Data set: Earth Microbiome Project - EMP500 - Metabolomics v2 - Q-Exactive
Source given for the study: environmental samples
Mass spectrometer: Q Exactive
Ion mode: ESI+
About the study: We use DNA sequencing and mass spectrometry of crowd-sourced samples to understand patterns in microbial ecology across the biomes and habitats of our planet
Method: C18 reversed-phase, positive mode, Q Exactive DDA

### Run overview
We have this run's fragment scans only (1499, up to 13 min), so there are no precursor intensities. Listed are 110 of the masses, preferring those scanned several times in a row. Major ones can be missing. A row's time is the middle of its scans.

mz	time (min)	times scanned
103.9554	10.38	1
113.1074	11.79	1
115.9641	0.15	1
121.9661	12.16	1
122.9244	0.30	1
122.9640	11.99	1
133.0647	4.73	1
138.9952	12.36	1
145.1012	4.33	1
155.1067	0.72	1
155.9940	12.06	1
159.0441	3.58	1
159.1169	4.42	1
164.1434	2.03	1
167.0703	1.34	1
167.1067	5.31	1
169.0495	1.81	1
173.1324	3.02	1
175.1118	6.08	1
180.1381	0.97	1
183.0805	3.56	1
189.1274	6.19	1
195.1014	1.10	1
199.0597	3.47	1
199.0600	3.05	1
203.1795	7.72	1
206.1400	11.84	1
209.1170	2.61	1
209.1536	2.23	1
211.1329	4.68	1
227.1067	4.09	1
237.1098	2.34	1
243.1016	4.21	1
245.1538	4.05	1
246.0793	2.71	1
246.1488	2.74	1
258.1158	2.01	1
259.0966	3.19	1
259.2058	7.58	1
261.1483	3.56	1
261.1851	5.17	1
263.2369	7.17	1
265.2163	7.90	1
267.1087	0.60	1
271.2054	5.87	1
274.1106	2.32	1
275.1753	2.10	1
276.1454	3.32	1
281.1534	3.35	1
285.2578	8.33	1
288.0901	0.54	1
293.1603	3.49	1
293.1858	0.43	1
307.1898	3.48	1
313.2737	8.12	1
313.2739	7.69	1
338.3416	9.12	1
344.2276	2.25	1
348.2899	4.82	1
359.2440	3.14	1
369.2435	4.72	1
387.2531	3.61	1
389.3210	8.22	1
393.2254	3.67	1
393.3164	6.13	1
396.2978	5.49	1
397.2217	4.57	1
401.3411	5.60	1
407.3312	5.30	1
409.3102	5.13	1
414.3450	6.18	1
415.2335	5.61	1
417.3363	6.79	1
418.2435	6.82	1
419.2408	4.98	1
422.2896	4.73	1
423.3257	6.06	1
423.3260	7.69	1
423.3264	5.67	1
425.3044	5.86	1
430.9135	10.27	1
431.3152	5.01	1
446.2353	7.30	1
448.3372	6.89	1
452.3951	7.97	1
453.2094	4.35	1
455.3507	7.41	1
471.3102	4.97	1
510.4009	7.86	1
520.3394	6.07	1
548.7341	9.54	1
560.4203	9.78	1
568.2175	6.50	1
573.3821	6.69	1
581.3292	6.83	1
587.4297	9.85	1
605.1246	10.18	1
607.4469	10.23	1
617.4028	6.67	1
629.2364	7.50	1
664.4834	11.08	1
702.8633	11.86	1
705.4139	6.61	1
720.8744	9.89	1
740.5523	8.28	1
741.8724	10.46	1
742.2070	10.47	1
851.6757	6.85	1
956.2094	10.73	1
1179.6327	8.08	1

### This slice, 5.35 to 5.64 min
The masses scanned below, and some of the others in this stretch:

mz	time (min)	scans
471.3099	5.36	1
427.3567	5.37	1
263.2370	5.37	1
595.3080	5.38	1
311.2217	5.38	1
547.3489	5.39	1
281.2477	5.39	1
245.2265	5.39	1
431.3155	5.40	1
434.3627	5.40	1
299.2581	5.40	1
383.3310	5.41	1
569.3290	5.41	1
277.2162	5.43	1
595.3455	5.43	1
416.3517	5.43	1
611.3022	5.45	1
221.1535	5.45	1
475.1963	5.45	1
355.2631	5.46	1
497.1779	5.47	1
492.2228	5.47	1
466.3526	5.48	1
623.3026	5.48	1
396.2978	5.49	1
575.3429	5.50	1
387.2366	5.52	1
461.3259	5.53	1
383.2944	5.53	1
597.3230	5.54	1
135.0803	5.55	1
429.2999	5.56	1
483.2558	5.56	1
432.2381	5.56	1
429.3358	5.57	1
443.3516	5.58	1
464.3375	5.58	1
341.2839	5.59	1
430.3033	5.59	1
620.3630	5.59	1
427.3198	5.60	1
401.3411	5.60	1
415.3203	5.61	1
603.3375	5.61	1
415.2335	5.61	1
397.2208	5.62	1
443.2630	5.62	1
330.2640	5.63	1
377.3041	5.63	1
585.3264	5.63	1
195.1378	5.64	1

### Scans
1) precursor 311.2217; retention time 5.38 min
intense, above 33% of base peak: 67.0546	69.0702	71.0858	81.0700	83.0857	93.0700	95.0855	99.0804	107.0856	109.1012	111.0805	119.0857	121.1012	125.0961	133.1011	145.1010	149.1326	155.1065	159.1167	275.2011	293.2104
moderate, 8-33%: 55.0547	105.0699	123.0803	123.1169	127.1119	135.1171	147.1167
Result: Composition C18H31O4+; not identified further.
Assigned peaks: 55.0547 = C4H7+ | 67.0546 = C5H7+ | 69.0702 = C5H9+ | 71.0858 = C5H11+ | 81.0700 = C6H9+ | 83.0857 = C6H11+ | 93.0700 = C7H9+ | 95.0855 = C7H11+ | 99.0804 = C6H11O+ | 105.0699 = C8H9+ | 107.0856 = C8H11+ | 109.1012 = C8H13+ | 111.0805 = C7H11O+ | 119.0857 = C9H11+ | 123.0803 = C8H11O+ | 123.1169 = C9H15+ | 125.0961 = C8H13O+ | 127.1119 = C8H15O+ | 149.1326 = C11H17+ | 155.1065 = C9H15O2+ | 159.1167 = C12H15+ | 275.2011 = C18H27O2+ (loss of 2 H2O) | 293.2104 = C18H29O3+ (loss of H2O)

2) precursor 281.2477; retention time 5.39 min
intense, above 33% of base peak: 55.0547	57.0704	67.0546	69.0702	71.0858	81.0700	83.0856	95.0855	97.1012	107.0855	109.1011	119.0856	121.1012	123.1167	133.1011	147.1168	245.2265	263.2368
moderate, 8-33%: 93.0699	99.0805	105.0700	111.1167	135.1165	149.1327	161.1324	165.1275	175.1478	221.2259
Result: Composition C18H33O2+; not identified further. Likely class: Fatty Acyls.
Assigned peaks: 55.0547 = C4H7+ | 57.0704 = C4H9+ | 67.0546 = C5H7+ | 69.0702 = C5H9+ | 71.0858 = C5H11+ | 81.0700 = C6H9+ | 83.0856 = C6H11+ | 93.0699 = C7H9+ | 95.0855 = C7H11+ | 97.1012 = C7H13+ | 99.0805 = C6H11O+ | 105.0700 = C8H9+ | 107.0855 = C8H11+ | 109.1011 = C8H13+ | 111.1167 = C8H15+ | 119.0856 = C9H11+ | 123.1167 = C9H15+ | 149.1327 = C11H17+ | 165.1275 = C11H17O+ | 221.2259 = C16H29+ (loss of C2H4O2) | 245.2265 = C18H29+ (loss of 2 H2O) | 263.2368 = C18H31O+ (loss of H2O)

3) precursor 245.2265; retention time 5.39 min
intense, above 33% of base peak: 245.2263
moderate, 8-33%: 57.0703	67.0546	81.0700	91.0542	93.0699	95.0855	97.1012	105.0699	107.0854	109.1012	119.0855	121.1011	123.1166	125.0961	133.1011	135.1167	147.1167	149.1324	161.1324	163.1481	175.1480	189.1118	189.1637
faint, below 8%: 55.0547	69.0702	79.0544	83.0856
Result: Composition C18H29+; not identified further.
Assigned peaks: 55.0547 = C4H7+ | 57.0703 = C4H9+ | 67.0546 = C5H7+ | 69.0702 = C5H9+ | 79.0544 = C6H7+ | 81.0700 = C6H9+ | 83.0856 = C6H11+ | 91.0542 = C7H7+ | 93.0699 = C7H9+ | 95.0855 = C7H11+ | 97.1012 = C7H13+ | 105.0699 = C8H9+ | 107.0854 = C8H11+ | 109.1012 = C8H13+ | 119.0855 = C9H11+ | 123.1166 = C9H15+ | 149.1324 = C11H17+ (loss of C7H12) | 161.1324 = C12H17+ (loss of C6H12) | 163.1481 = C12H19+ (loss of C6H10) | 175.1480 = C13H19+ (loss of C5H10) | 189.1637 = C14H21+ (loss of C4H8) | 245.2263 = C18H29+ (precursor)

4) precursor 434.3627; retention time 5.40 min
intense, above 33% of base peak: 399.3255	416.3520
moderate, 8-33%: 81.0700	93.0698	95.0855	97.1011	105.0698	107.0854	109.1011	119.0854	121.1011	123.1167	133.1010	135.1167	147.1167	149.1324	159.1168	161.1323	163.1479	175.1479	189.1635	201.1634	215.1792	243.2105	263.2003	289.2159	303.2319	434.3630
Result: Composition C27H48NO3+; not identified further. Likely class: Steroids and steroid derivatives.
Assigned peaks: 81.0700 = C6H9+ | 93.0698 = C7H9+ | 95.0855 = C7H11+ | 97.1011 = C7H13+ | 105.0698 = C8H9+ | 107.0854 = C8H11+ | 109.1011 = C8H13+ | 119.0854 = C9H11+ | 123.1167 = C9H15+ | 149.1324 = C11H17+ | 159.1168 = C12H15+ | 161.1323 = C12H17+ | 163.1479 = C12H19+ | 175.1479 = C13H19+ | 189.1635 = C14H21+ | 201.1634 = C15H21+ | 215.1792 = C16H23+ | 243.2105 = C18H27+ | 263.2003 = C17H27O2+ | 289.2159 = C19H29O2+ | 303.2319 = C20H31O2+ | 399.3255 = C27H43O2+ (loss of H2O + NH3) | 416.3520 = C27H46NO2+ (loss of H2O) | 434.3630 = C27H48NO3+ (precursor)

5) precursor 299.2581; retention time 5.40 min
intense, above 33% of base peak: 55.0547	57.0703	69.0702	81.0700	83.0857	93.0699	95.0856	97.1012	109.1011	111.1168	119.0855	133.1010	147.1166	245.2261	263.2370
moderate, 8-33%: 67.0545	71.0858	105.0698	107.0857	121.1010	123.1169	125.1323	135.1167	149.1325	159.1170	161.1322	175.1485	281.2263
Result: Composition C18H35O3+; not identified further.
Assigned peaks: 55.0547 = C4H7+ | 57.0703 = C4H9+ | 67.0545 = C5H7+ | 69.0702 = C5H9+ | 71.0858 = C5H11+ | 81.0700 = C6H9+ | 83.0857 = C6H11+ | 93.0699 = C7H9+ | 95.0856 = C7H11+ | 97.1012 = C7H13+ | 105.0698 = C8H9+ | 107.0857 = C8H11+ | 109.1011 = C8H13+ | 111.1168 = C8H15+ | 119.0855 = C9H11+ | 123.1169 = C9H15+ | 125.1323 = C9H17+ | 149.1325 = C11H17+ | 159.1170 = C12H15+ | 161.1322 = C12H17+ | 245.2261 = C18H29+ (loss of 3 H2O) | 263.2370 = C18H31O+ (loss of 2 H2O)

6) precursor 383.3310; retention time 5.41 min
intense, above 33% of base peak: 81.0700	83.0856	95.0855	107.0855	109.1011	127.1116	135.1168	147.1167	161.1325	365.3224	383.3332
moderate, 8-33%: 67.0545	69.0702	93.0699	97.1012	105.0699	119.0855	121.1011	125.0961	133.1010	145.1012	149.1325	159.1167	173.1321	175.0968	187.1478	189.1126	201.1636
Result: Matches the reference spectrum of 24-oxocholesterol (LMST01010133). Formula C27H44O2, ion [M+H-H2O]+, structure CC(C)C(=O)CCC(C)C1CCC2C3CC=C4CC(O)CCC4(C)C3CCC12C. Belongs to Lipids and lipid-like molecules / Steroids and steroid derivatives.
Assigned peaks: 67.0545 = C5H7+ | 69.0702 = C5H9+ | 81.0700 = C6H9+ | 83.0856 = C6H11+ | 93.0699 = C7H9+ | 95.0855 = C7H11+ | 105.0699 = C8H9+ | 107.0855 = C8H11+ | 109.1011 = C8H13+ | 119.0855 = C9H11+ | 127.1116 = C8H15O+ | 149.1325 = C11H17+ | 159.1167 = C12H15+ | 161.1325 = C12H17+ | 173.1321 = C13H17+ | 187.1478 = C14H19+ | 201.1636 = C15H21+ | 383.3332 = C27H43O+ (precursor)

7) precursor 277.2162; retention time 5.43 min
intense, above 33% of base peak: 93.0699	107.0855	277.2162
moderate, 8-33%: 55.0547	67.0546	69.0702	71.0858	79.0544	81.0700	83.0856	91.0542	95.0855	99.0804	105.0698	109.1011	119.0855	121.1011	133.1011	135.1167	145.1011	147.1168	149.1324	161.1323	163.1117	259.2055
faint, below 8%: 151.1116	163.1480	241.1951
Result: Composition C18H29O2+; not identified further.
Assigned peaks: 55.0547 = C4H7+ | 67.0546 = C5H7+ | 69.0702 = C5H9+ | 71.0858 = C5H11+ | 79.0544 = C6H7+ | 81.0700 = C6H9+ | 83.0856 = C6H11+ | 91.0542 = C7H7+ | 93.0699 = C7H9+ | 95.0855 = C7H11+ | 99.0804 = C6H11O+ | 105.0698 = C8H9+ | 107.0855 = C8H11+ | 109.1011 = C8H13+ | 119.0855 = C9H11+ | 149.1324 = C11H17+ | 151.1116 = C10H15O+ | 161.1323 = C12H17+ | 163.1117 = C11H15O+ | 163.1480 = C12H19+ | 241.1951 = C18H25+ (loss of 2 H2O) | 259.2055 = C18H27O+ (loss of H2O) | 277.2162 = C18H29O2+ (precursor)

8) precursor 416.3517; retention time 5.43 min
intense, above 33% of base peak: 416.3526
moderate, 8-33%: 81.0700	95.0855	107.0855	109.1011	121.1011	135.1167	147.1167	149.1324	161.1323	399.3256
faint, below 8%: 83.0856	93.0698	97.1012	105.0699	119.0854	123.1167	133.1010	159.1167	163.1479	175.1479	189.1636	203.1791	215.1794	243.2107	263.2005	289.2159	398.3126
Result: Composition C27H46NO2+; not identified further. Likely class: Steroids and steroid derivatives.
Assigned peaks: 81.0700 = C6H9+ | 83.0856 = C6H11+ | 93.0698 = C7H9+ | 95.0855 = C7H11+ | 97.1012 = C7H13+ | 105.0699 = C8H9+ | 107.0855 = C8H11+ | 109.1011 = C8H13+ | 119.0854 = C9H11+ | 123.1167 = C9H15+ | 149.1324 = C11H17+ | 159.1167 = C12H15+ | 161.1323 = C12H17+ | 163.1479 = C12H19+ | 175.1479 = C13H19+ | 189.1636 = C14H21+ | 203.1791 = C15H23+ | 215.1794 = C16H23+ | 243.2107 = C18H27+ | 263.2005 = C17H27O2+ | 289.2159 = C19H29O2+ | 399.3256 = C27H43O2+ (loss of NH3) | 416.3526 = C27H46NO2+ (precursor)

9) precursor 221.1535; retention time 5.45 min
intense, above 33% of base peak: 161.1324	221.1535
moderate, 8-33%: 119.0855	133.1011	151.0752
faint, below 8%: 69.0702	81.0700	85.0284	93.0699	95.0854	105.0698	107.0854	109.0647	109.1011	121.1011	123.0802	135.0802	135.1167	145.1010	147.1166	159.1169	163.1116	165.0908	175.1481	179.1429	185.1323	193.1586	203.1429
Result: Composition C14H21O2+; not identified further.
Assigned peaks: 69.0702 = C5H9+ | 81.0700 = C6H9+ | 85.0284 = C4H5O2+ | 93.0699 = C7H9+ | 95.0854 = C7H11+ | 105.0698 = C8H9+ | 107.0854 = C8H11+ | 109.0647 = C7H9O+ | 109.1011 = C8H13+ | 119.0855 = C9H11+ | 123.0802 = C8H11O+ (loss of C6H10O) | 135.0802 = C9H11O+ (loss of C5H10O) | 151.0752 = C9H11O2+ (loss of C5H10) | 159.1169 = C12H15+ (loss of C2H6O2) | 161.1324 = C12H17+ (loss of C2H4O2) | 163.1116 = C11H15O+ (loss of C3H6O) | 165.0908 = C10H13O2+ (loss of C4H8) | 175.1481 = C13H19+ (loss of CH2O2) | 179.1429 = C12H19O+ (loss of C2H2O) | 185.1323 = C14H17+ (loss of 2 H2O) | 193.1586 = C13H21O+ (loss of CO) | 203.1429 = C14H19O+ (loss of H2O) | 221.1535 = C14H21O2+ (precursor)

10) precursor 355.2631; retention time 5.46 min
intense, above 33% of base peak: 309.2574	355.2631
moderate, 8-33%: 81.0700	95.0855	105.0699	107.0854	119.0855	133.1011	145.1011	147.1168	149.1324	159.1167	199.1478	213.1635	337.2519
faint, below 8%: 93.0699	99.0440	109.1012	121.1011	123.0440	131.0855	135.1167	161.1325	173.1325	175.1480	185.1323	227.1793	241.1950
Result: Composition C24H35O2+; not identified further. Likely class: Steroids and steroid derivatives.
Assigned peaks: 81.0700 = C6H9+ | 93.0699 = C7H9+ | 95.0855 = C7H11+ | 99.0440 = C5H7O2+ | 105.0699 = C8H9+ | 107.0854 = C8H11+ | 109.1012 = C8H13+ | 119.0855 = C9H11+ | 123.0440 = C7H7O2+ | 131.0855 = C10H11+ | 149.1324 = C11H17+ | 159.1167 = C12H15+ | 161.1325 = C12H17+ | 173.1325 = C13H17+ | 175.1480 = C13H19+ | 185.1323 = C14H17+ | 199.1478 = C15H19+ | 213.1635 = C16H21+ | 227.1793 = C17H23+ | 241.1950 = C18H25+ | 309.2574 = C23H33+ (loss of CH2O2) | 337.2519 = C24H33O+ (loss of H2O) | 355.2631 = C24H35O2+ (precursor)

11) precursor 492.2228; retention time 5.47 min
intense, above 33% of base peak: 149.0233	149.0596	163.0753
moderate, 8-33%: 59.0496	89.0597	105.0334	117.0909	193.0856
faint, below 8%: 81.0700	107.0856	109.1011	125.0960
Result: Likely formula C25H30O9 ([M+NH4]+, ion C25H34NO9+). Likely class: Benzene and substituted derivatives.
Assigned peaks: 59.0496 = C3H7O+ | 89.0597 = C4H9O2+ | 105.0334 = C7H5O+ | 117.0909 = C6H13O2+ | 149.0233 = C8H5O3+ | 149.0596 = C9H9O2+ | 163.0753 = C10H11O2+ | 193.0856 = C11H13O3+

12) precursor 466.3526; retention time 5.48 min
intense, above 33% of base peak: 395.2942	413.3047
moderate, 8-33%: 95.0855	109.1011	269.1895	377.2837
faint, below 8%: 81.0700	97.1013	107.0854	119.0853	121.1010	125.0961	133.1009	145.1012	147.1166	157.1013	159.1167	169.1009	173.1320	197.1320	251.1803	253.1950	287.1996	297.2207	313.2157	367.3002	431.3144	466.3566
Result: Composition C27H48NO5+; not identified further. Likely class: Steroids and steroid derivatives.
Assigned peaks: 81.0700 = C6H9+ | 95.0855 = C7H11+ | 97.1013 = C7H13+ | 107.0854 = C8H11+ | 109.1011 = C8H13+ | 119.0853 = C9H11+ | 125.0961 = C8H13O+ | 157.1013 = C12H13+ | 159.1167 = C12H15+ | 197.1320 = C15H17+ | 251.1803 = C19H23+ | 253.1950 = C19H25+ | 367.3002 = C26H39O+ | 377.2837 = C27H37O+ | 395.2942 = C27H39O2+ | 413.3047 = C27H41O3+ (loss of 2 H2O + NH3) | 431.3144 = C27H43O4+ (loss of H2O + NH3) | 466.3566 = C27H48NO5+ (precursor)

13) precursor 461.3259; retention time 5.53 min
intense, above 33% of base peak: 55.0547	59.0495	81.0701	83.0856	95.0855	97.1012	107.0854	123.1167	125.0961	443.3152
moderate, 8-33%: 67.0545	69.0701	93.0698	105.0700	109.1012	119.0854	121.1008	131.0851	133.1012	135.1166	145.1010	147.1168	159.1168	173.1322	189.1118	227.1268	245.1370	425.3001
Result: Best ion formula, uncertain: C28H45O5+.
Assigned peaks: 55.0547 = C4H7+ | 59.0495 = C3H7O+ | 67.0545 = C5H7+ | 69.0701 = C5H9+ | 81.0701 = C6H9+ | 83.0856 = C6H11+ | 93.0698 = C7H9+ | 95.0855 = C7H11+ | 97.1012 = C7H13+ | 105.0700 = C8H9+ | 107.0854 = C8H11+ | 109.1012 = C8H13+ | 119.0854 = C9H11+ | 123.1167 = C9H15+ | 125.0961 = C8H13O+ | 131.0851 = C10H11+ | 159.1168 = C12H15+ | 173.1322 = C13H17+ | 189.1118 = C9H17O4+ | 227.1268 = C12H19O4+ | 443.3152 = C28H43O4+ (loss of H2O)

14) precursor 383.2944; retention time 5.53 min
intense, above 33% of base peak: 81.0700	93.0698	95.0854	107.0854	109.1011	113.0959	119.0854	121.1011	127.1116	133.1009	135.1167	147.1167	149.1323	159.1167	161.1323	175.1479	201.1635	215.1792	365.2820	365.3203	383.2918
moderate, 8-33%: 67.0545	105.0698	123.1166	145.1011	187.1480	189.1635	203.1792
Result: Composition C26H39O2+; not identified further.
Assigned peaks: 67.0545 = C5H7+ | 81.0700 = C6H9+ | 93.0698 = C7H9+ | 95.0854 = C7H11+ | 105.0698 = C8H9+ | 107.0854 = C8H11+ | 109.1011 = C8H13+ | 113.0959 = C7H13O+ | 119.0854 = C9H11+ | 123.1166 = C9H15+ | 127.1116 = C8H15O+ | 149.1323 = C11H17+ | 159.1167 = C12H15+ | 161.1323 = C12H17+ | 175.1479 = C13H19+ | 187.1480 = C14H19+ | 189.1635 = C14H21+ | 201.1635 = C15H21+ | 203.1792 = C15H23+ | 215.1792 = C16H23+ | 383.2918 = C26H39O2+ (precursor)

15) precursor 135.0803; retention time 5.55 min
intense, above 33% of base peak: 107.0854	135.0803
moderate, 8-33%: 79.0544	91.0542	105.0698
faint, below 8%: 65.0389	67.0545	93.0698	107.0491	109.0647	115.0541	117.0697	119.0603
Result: Composition C9H11O+; not identified further.
Assigned peaks: 79.0544 = C6H7+ (loss of C3H4O) | 91.0542 = C7H7+ (loss of C2H4O) | 93.0698 = C7H9+ (loss of C2H2O) | 105.0698 = C8H9+ (loss of CH2O) | 107.0854 = C8H11+ (loss of CO) | 109.0647 = C7H9O+ (loss of C2H2) | 135.0803 = C9H11O+ (precursor)

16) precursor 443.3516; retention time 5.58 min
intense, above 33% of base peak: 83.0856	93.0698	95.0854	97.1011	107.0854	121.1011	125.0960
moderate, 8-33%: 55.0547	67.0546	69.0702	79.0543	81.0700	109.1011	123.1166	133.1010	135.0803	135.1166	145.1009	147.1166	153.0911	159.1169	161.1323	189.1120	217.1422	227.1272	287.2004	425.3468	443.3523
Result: Composition C29H47O3+; not identified further.
Assigned peaks: 55.0547 = C4H7+ | 67.0546 = C5H7+ | 69.0702 = C5H9+ | 79.0543 = C6H7+ | 81.0700 = C6H9+ | 83.0856 = C6H11+ | 93.0698 = C7H9+ | 95.0854 = C7H11+ | 97.1011 = C7H13+ | 107.0854 = C8H11+ | 109.1011 = C8H13+ | 123.1166 = C9H15+ | 125.0960 = C8H13O+ | 135.0803 = C9H11O+ | 153.0911 = C9H13O2+ | 159.1169 = C12H15+ | 161.1323 = C12H17+ | 287.2004 = C19H27O2+ | 443.3523 = C29H47O3+ (precursor)

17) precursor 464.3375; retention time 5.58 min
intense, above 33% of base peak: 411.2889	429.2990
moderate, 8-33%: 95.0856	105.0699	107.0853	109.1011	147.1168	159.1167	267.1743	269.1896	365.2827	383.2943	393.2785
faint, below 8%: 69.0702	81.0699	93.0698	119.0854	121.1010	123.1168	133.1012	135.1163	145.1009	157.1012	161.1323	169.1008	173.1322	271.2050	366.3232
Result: Likely formula C27H42O5 ([M+NH4]+, ion C27H46NO5+).
Assigned peaks: 69.0702 = C5H9+ | 81.0699 = C6H9+ | 93.0698 = C7H9+ | 95.0856 = C7H11+ | 105.0699 = C8H9+ | 107.0853 = C8H11+ | 109.1011 = C8H13+ | 119.0854 = C9H11+ | 123.1168 = C9H15+ | 157.1012 = C12H13+ | 159.1167 = C12H15+ | 161.1323 = C12H17+ | 169.1008 = C13H13+ | 173.1322 = C13H17+ | 271.2050 = C19H27O+ | 365.2827 = C26H37O+ | 383.2943 = C26H39O2+ | 393.2785 = C27H37O2+ | 411.2889 = C27H39O3+ (loss of 2 H2O + NH3) | 429.2990 = C27H41O4+ (loss of H2O + NH3)

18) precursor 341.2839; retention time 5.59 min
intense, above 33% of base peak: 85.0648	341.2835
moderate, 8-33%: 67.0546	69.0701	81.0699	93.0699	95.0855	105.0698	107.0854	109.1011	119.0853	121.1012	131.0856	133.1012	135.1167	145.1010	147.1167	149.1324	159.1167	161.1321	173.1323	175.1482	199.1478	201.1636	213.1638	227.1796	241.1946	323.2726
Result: Composition C24H37O+; not identified further. Likely class: Steroids and steroid derivatives.
Assigned peaks: 67.0546 = C5H7+ | 69.0701 = C5H9+ | 81.0699 = C6H9+ | 85.0648 = C5H9O+ | 93.0699 = C7H9+ | 95.0855 = C7H11+ | 105.0698 = C8H9+ | 107.0854 = C8H11+ | 109.1011 = C8H13+ | 119.0853 = C9H11+ | 131.0856 = C10H11+ | 149.1324 = C11H17+ | 159.1167 = C12H15+ | 161.1321 = C12H17+ | 173.1323 = C13H17+ | 175.1482 = C13H19+ | 199.1478 = C15H19+ | 201.1636 = C15H21+ | 213.1638 = C16H21+ | 227.1796 = C17H23+ | 241.1946 = C18H25+ | 323.2726 = C24H35+ (loss of H2O) | 341.2835 = C24H37O+ (precursor)

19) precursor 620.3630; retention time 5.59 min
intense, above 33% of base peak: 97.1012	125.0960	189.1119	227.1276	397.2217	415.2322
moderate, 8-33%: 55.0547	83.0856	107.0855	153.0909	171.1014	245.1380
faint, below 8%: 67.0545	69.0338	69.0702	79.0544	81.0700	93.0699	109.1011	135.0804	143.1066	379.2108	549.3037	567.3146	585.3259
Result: Best ion formula, uncertain: C30H54NO12+.
Assigned peaks: 55.0547 = C4H7+ | 67.0545 = C5H7+ | 83.0856 = C6H11+ | 97.1012 = C7H13+ | 107.0855 = C8H11+ | 125.0960 = C8H13O+ | 135.0804 = C9H11O+ | 143.1066 = C8H15O2+ | 153.0909 = C9H13O2+ | 171.1014 = C9H15O3+ | 189.1119 = C9H17O4+ | 227.1276 = C12H19O4+ | 245.1380 = C12H21O5+ | 397.2217 = C21H33O7+ | 415.2322 = C21H35O8+ | 567.3146 = C30H47O10+ (loss of 2 H2O + NH3) | 585.3259 = C30H49O11+ (loss of H2O + NH3)

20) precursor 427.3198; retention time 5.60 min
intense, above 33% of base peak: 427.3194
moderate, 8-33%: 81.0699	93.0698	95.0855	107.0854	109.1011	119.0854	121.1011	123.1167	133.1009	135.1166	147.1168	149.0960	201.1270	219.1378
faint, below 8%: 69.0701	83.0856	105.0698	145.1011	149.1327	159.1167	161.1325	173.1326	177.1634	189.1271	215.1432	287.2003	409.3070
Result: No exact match. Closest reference: enoxolone, CC1(C(=O)O)CCC2(C)CCC3(C)C(=CC(=O)C4C5(C)CCC(O)C(C)(C)C5CCC43C)C2C1 ([M+H-H2O]+ 453.3363), shifted by -26.0157 (-C2H2). Ion formula C28H43O3+. The link is tentative.
Assigned peaks: 69.0701 = C5H9+ | 81.0699 = C6H9+ | 83.0856 = C6H11+ | 93.0698 = C7H9+ | 95.0855 = C7H11+ | 105.0698 = C8H9+ | 107.0854 = C8H11+ | 109.1011 = C8H13+ | 119.0854 = C9H11+ | 123.1167 = C9H15+ | 149.0960 = C10H13O+ | 149.1327 = C11H17+ | 159.1167 = C12H15+ | 161.1325 = C12H17+ | 173.1326 = C13H17+ | 427.3194 = C28H43O3+ (precursor)

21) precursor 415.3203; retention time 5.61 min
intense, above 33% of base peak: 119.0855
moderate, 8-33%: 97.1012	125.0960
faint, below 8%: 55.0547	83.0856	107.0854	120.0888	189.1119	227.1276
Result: Composition C27H43O3+; not identified further.
Assigned peaks: 97.1012 = C7H13+ | 119.0855 = C9H11+ | 125.0960 = C8H13O+

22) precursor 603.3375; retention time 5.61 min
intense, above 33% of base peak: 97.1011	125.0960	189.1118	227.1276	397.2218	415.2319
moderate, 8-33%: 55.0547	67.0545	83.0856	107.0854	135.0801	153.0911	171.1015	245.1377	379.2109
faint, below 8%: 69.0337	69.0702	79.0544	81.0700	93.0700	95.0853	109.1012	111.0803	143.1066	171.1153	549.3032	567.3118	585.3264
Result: Composition C30H51O12+; not identified further.
Assigned peaks: 55.0547 = C4H7+ | 67.0545 = C5H7+ | 69.0337 = C4H5O+ | 79.0544 = C6H7+ | 81.0700 = C6H9+ | 83.0856 = C6H11+ | 93.0700 = C7H9+ | 97.1011 = C7H13+ | 107.0854 = C8H11+ | 109.1012 = C8H13+ | 125.0960 = C8H13O+ | 135.0801 = C9H11O+ | 153.0911 = C9H13O2+ | 171.1015 = C9H15O3+ | 189.1118 = C9H17O4+ | 227.1276 = C12H19O4+ | 245.1377 = C12H21O5+ | 379.2109 = C21H31O6+ | 397.2218 = C21H33O7+ | 415.2319 = C21H35O8+

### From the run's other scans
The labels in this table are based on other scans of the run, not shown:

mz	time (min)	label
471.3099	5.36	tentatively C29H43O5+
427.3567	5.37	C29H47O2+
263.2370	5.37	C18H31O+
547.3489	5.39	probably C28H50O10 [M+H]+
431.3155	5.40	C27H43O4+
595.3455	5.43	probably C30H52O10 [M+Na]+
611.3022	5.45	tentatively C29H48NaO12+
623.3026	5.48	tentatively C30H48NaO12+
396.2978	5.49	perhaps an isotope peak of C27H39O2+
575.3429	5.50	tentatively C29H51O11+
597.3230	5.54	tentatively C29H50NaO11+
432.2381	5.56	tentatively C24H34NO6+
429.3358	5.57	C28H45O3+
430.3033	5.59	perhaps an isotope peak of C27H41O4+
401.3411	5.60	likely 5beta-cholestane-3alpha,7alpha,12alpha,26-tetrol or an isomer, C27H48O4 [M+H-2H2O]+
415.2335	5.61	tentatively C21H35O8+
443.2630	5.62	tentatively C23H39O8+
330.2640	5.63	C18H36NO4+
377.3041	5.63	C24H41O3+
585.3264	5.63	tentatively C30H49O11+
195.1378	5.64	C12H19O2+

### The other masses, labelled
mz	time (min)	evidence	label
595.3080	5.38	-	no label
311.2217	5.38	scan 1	C18H31O4+
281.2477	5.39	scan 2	C18H33O2+
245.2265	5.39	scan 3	C18H29+
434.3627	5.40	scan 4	C27H48NO3+
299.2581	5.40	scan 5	C18H35O3+
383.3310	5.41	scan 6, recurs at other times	putatively 24-oxocholesterol (LMST01010133), C27H44O2 [M+H-H2O]+ (perhaps background, or a peak's tail)
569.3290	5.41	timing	probably [M+Na]+ of the molecule that gives 547.3489 (C28H50O10)
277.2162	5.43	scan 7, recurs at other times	C18H29O2+ (perhaps background, or a peak's tail)
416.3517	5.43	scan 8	C27H46NO2+
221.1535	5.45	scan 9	C14H21O2+
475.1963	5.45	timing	probably [M+H]+ of the molecule that gives 492.2228 (C25H30O9)
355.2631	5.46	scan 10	C24H35O2+
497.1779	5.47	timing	probably [M+Na]+ of the molecule that gives 492.2228 (C25H30O9)
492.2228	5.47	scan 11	probably C25H30O9 [M+NH4]+
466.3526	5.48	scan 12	C27H48NO5+
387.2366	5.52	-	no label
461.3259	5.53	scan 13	tentatively C28H45O5+
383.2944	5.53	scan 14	C26H39O2+
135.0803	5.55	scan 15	C9H11O+
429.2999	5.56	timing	probably [M+H-H2O]+ of the molecule that gives 464.3375 (C27H42O5)
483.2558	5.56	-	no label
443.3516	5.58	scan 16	C29H47O3+
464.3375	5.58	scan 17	probably C27H42O5 [M+NH4]+
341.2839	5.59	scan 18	C24H37O+
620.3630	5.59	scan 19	tentatively C30H54NO12+
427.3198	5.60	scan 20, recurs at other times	C28H43O3+ (perhaps background, or a peak's tail)
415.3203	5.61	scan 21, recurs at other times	C27H43O3+ (perhaps background, or a peak's tail)
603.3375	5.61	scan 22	C30H51O12+
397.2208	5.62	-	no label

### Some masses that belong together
- At 5.39 min, 2 masses probably come from one molecule, C28H50O10: 547.3489 [M+H]+ and 569.3290 [M+Na]+.
- At 5.47 min, 3 masses probably come from one molecule, C25H30O9: 492.2228 [M+NH4]+, 475.1963 [M+H]+ and 497.1779 [M+Na]+.
- At 5.58 min, 2 masses probably come from one molecule, C27H42O5: 464.3375 [M+NH4]+ and 429.2999 [M+H-H2O]+.